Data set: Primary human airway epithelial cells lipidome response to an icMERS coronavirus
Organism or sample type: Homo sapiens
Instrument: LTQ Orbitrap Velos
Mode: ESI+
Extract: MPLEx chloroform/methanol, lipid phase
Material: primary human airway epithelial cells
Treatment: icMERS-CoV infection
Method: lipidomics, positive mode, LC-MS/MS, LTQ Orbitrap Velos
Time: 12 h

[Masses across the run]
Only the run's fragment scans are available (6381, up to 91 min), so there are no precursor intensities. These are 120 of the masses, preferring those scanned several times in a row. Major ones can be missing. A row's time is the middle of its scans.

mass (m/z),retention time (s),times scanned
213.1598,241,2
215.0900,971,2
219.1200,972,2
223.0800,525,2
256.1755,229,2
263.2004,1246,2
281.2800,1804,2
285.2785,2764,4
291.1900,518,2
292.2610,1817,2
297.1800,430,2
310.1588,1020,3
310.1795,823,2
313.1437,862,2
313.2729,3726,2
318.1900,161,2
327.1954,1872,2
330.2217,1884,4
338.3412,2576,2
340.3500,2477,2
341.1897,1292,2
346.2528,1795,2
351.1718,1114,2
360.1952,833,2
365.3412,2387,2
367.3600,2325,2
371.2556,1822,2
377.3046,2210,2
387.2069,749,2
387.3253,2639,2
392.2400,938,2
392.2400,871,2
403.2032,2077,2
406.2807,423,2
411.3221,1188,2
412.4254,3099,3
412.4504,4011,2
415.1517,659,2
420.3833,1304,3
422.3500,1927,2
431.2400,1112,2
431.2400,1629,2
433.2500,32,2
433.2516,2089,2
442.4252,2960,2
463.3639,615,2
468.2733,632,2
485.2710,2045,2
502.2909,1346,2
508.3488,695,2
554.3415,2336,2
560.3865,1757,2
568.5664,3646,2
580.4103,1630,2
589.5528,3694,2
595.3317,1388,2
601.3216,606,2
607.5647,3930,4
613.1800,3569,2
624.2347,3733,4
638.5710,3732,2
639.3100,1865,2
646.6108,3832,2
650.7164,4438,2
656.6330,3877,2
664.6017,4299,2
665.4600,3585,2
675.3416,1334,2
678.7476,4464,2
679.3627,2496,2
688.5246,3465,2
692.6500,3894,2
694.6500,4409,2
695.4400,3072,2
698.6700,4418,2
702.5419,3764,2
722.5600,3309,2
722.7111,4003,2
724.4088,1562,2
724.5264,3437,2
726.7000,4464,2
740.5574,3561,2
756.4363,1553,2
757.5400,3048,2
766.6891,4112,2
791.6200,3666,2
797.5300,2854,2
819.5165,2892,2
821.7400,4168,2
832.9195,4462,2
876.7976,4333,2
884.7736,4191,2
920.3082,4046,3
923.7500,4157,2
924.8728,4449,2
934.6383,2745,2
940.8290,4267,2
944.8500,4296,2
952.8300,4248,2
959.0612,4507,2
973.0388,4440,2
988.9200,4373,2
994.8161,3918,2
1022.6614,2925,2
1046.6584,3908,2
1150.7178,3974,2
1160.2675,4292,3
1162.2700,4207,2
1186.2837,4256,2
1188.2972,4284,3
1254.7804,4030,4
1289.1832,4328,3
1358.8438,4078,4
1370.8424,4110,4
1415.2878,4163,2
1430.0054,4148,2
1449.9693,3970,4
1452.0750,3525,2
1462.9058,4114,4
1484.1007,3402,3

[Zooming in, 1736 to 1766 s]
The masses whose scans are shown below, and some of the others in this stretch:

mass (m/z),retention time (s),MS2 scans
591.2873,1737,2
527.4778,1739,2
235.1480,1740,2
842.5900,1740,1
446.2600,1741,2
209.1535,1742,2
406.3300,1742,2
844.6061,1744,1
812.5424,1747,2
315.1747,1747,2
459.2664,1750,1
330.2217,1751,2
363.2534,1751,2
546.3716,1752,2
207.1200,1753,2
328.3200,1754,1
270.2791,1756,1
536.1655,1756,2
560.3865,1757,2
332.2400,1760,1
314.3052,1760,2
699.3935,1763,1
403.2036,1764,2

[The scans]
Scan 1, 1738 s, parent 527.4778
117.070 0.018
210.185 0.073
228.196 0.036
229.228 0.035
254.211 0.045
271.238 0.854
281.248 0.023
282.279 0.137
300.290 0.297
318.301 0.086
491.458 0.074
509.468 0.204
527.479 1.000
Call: Likely formula C31H62N2O4 ([M+H]+, ion C31H63N2O4+). (p = 0.76).
Peak assignments: m/z 527.479 C31H63N2O4+ (precursor); m/z 509.468 C31H61N2O3+ (loss of H2O); m/z 491.458 C31H59N2O2+ (loss of 2 H2O); m/z 318.301 C18H40NO3+; m/z 300.290 C18H38NO2+; m/z 282.279 C18H36NO+; m/z 271.238 C15H31N2O2+; m/z 254.211 C15H28NO2+; m/z 229.228 C13H29N2O+; m/z 228.196 C13H26NO2+; m/z 210.185 C13H24NO+

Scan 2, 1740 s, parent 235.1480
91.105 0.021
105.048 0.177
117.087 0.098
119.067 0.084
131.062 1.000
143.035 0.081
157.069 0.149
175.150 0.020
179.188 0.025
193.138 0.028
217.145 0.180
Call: The ion is C18H19+. This scan alone may not settle the call. Some main peaks are unassigned, so the spectrum may be mixed.

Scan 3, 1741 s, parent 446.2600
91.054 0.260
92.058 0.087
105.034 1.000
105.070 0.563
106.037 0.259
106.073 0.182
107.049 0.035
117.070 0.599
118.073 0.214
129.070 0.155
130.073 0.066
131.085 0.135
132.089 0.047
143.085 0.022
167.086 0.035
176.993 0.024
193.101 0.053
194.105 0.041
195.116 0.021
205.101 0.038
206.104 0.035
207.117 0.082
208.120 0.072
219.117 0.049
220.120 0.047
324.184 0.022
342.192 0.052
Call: By mass alone: 131.085 C10H11+, 129.070 C10H9+, 117.070 C9H9+, 105.070 C8H9+, 91.054 C7H7+. Often a marker: 91.054 (benzyl or tropylium); isomers are possible.

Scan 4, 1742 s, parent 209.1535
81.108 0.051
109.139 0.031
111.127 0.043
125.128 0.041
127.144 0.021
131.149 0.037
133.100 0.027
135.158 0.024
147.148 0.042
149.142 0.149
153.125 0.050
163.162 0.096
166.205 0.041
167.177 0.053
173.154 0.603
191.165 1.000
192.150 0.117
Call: The ion is C13H21O2+. This scan alone may not settle the call. Some main peaks are unassigned, so the spectrum may be mixed.

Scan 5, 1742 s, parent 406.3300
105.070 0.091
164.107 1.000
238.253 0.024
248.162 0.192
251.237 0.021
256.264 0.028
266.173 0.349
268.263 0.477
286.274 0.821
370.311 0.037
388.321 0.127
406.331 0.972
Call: Formula only (level 4): C25H43NO3, [M+H]+.
Peak assignments: m/z 406.331 C25H44NO3+ (precursor); m/z 388.321 C25H42NO2+ (loss of H2O); m/z 286.274 C17H36NO2+ (loss of C8H8O); m/z 268.263 C17H34NO+ (loss of C8H10O2); m/z 164.107 C10H14NO+; m/z 105.070 C8H9+

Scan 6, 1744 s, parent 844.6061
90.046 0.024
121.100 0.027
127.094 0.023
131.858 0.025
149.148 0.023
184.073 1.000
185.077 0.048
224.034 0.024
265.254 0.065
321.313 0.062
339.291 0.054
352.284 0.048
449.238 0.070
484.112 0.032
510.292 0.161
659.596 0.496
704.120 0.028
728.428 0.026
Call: PS 40:2, C46H86NO10P, [M+H]+; phosphatidylserine by its class-specific fragments.
Peak assignments: m/z 659.596 C43H79O4+ (loss of C3H8NO6P); m/z 352.284 C21H38NO3+; m/z 339.291 C21H39O3+; m/z 265.254 C18H33O+

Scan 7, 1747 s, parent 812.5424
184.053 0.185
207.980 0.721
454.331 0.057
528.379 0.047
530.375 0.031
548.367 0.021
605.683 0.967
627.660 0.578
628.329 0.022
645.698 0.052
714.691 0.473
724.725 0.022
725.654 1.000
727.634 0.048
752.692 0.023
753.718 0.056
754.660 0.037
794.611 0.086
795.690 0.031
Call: Best ion formula, uncertain: C44H79NO10P+. Some main peaks are unassigned, so the spectrum may be mixed.

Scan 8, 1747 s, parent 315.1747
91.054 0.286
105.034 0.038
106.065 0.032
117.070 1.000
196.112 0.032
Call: Best ion formula, uncertain: C23H23O+. (p = 0.78).
Peak assignments: m/z 117.070 C9H9+ (loss of C14H14O); m/z 91.054 C7H7+

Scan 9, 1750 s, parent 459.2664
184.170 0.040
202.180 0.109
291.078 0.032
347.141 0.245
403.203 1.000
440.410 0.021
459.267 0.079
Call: Best ion formula, uncertain: C27H40O4P+. (p = 0.54).
Peak assignments: m/z 459.267 C27H40O4P+ (precursor); m/z 403.203 C23H32O4P+ (loss of C4H8); m/z 347.141 C19H24O4P+ (loss of C8H16)

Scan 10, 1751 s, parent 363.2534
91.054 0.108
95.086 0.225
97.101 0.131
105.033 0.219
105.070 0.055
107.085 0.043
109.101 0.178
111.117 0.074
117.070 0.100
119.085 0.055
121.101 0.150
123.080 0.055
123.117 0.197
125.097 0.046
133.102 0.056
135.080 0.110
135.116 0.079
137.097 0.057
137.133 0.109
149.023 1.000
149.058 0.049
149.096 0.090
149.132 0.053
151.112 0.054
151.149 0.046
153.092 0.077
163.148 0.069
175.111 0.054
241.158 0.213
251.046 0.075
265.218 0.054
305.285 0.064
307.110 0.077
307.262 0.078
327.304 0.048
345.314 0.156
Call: Likely formula C22H34O4 ([M+H]+, ion C22H35O4+). (p = 0.92).
Peak assignments: m/z 307.262 C20H35O2+ (loss of C2O2); m/z 175.111 C12H15O+ (loss of C10H20O3); m/z 163.148 C12H19+; m/z 153.092 C9H13O2+; m/z 151.149 C11H19+; m/z 151.112 C10H15O+; m/z 149.132 C11H17+; m/z 149.096 C10H13O+; m/z 149.023 C8H5O3+; m/z 137.133 C10H17+; m/z 137.097 C9H13O+; m/z 135.116 C10H15+; m/z 135.080 C9H11O+; m/z 133.102 C10H13+; m/z 125.097 C8H13O+; m/z 123.117 C9H15+; m/z 123.080 C8H11O+; m/z 121.101 C9H13+; m/z 119.085 C9H11+; m/z 117.070 C9H9+; m/z 111.117 C8H15+; m/z 109.101 C8H13+; m/z 107.085 C8H11+; m/z 105.070 C8H9+; m/z 105.033 C7H5O+; m/z 97.101 C7H13+; m/z 95.086 C7H11+; m/z 91.054 C7H7+

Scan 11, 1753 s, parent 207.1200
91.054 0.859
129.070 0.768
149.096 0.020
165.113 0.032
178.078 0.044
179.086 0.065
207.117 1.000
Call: Ranked ion formulas (unconfirmed): C13H19S+ 0.66. Under C13H19S+: fragment formulas: 129.070 C10H9+, 91.054 C7H7+.

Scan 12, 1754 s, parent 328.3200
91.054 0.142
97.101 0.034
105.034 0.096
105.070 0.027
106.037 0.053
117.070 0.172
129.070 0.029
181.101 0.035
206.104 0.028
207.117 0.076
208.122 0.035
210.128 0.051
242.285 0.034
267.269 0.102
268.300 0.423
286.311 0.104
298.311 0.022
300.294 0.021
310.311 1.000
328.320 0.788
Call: Likely formula C20H41NO2 ([M+H]+, ion C20H42NO2+). (p = 0.81).
Candidates for C20H41NO2 [M+H]+, with the chance of each: N-[(2S,3R)-3-hydroxyoctadecan-2-yl]acetamide, CCCCCCCCCCCCCCCC(O)C(C)NC(C)=O, p=10%; N-(18-hydroxyoctadecyl)acetamide, CC(=O)NCCCCCCCCCCCCCCCCCCO, p=7%; NAE 18:0, CCCCCCCCCCCCCCCCCC(=O)NCCO, p=4%; none of these, p=79%
Peak assignments: m/z 328.320 C20H42NO2+ (precursor); m/z 310.311 C20H40NO+ (loss of H2O); m/z 286.311 C18H40NO+ (loss of C2H2O); m/z 268.300 C18H38N+ (loss of C2H4O2); m/z 267.269 C18H35O+ (loss of C2H7NO); m/z 91.054 C7H7+

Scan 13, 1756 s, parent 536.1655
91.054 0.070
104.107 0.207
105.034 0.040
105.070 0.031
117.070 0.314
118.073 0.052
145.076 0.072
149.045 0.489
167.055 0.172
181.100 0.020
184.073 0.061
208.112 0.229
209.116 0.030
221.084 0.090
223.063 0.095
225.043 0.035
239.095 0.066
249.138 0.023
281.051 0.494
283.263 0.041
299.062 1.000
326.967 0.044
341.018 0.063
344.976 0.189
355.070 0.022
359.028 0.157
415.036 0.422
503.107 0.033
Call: By mass alone: 145.076 C9H9N2+, 117.070 C9H9+, 104.107 C5H14NO+, 91.054 C7H7+. Often a marker: 104.107 (choline); isomers are possible.

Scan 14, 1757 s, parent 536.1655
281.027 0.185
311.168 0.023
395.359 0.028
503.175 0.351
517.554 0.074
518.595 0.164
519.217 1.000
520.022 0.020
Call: Reads as siloxane background ion. This scan alone may not settle the call. (p = 0.93)

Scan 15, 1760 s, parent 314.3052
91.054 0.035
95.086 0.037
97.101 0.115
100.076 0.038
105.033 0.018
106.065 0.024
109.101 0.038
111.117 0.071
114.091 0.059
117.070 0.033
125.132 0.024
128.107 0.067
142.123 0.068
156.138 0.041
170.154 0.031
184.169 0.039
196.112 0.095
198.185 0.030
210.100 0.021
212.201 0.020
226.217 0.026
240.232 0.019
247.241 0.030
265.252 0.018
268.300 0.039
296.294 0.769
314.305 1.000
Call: Likely formula C19H39NO2 ([M+H]+, ion C19H40NO2+). (p = 0.96).
Peak assignments: m/z 314.305 C19H40NO2+ (precursor); m/z 296.294 C19H38NO+ (loss of H2O); m/z 268.300 C18H38N+ (loss of CH2O2); m/z 184.169 C11H22NO+ (loss of C8H18O); m/z 170.154 C10H20NO+ (loss of C9H20O); m/z 156.138 C9H18NO+ (loss of C10H22O); m/z 142.123 C8H16NO+ (loss of C11H24O); m/z 128.107 C7H14NO+ (loss of C12H26O); m/z 114.091 C6H12NO+; m/z 111.117 C8H15+; m/z 109.101 C8H13+; m/z 100.076 C5H10NO+; m/z 97.101 C7H13+; m/z 95.086 C7H11+; m/z 91.054 C7H7+

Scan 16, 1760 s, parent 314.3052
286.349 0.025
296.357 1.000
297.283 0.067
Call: Best ion formula, uncertain: C19H40NO2+. Some main peaks are unassigned, so the spectrum may be mixed.

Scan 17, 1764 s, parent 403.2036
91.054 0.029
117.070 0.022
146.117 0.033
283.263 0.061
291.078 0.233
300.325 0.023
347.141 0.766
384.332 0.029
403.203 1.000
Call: Best ion formula, uncertain: C23H32O4P+. (p = 0.67).
Candidates for C23H31O4P [M+H]+, with the chance of each: Cc1cc2c(c(C(C)(C)C)c1)OP(=O)(O)Oc1c(cc(C)cc1C(C)(C)C)C2, p=46%; none of these, p=54%
Peak assignments: m/z 403.203 C23H32O4P+ (precursor); m/z 347.141 C19H24O4P+ (loss of C4H8); m/z 291.078 C15H16O4P+ (loss of C8H16)

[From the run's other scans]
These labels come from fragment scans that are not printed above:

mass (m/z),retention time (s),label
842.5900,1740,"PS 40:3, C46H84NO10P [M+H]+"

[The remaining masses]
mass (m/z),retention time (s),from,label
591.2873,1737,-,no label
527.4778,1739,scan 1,probably C31H62N2O4 [M+H]+
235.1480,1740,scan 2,probably C18H19+ (the spectrum may be mixed)
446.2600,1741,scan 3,no label
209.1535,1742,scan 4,probably C13H21O2+ (the spectrum may be mixed)
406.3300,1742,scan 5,probably C25H43NO3 [M+H]+
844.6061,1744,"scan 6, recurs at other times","PS 40:2, C46H86NO10P [M+H]+ (perhaps background, or a peak's tail)"
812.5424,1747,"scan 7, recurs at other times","tentatively C44H79NO10P+ (the spectrum may be mixed) (perhaps background, or a peak's tail)"
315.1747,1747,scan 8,tentatively C23H23O+
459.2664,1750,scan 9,tentatively C27H40O4P+
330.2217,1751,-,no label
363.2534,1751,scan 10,probably C22H34O4 [M+H]+
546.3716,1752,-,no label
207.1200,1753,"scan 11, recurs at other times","no label (perhaps background, or a peak's tail)"
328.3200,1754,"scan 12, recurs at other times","probably C20H41NO2 [M+H]+ (perhaps background, or a peak's tail)"
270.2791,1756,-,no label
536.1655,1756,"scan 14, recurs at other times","probably a siloxane background ion (perhaps background, or a peak's tail)"
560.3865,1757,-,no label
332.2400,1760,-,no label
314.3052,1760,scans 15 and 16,probably C19H39NO2 [M+H]+
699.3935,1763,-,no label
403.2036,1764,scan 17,tentatively C23H32O4P+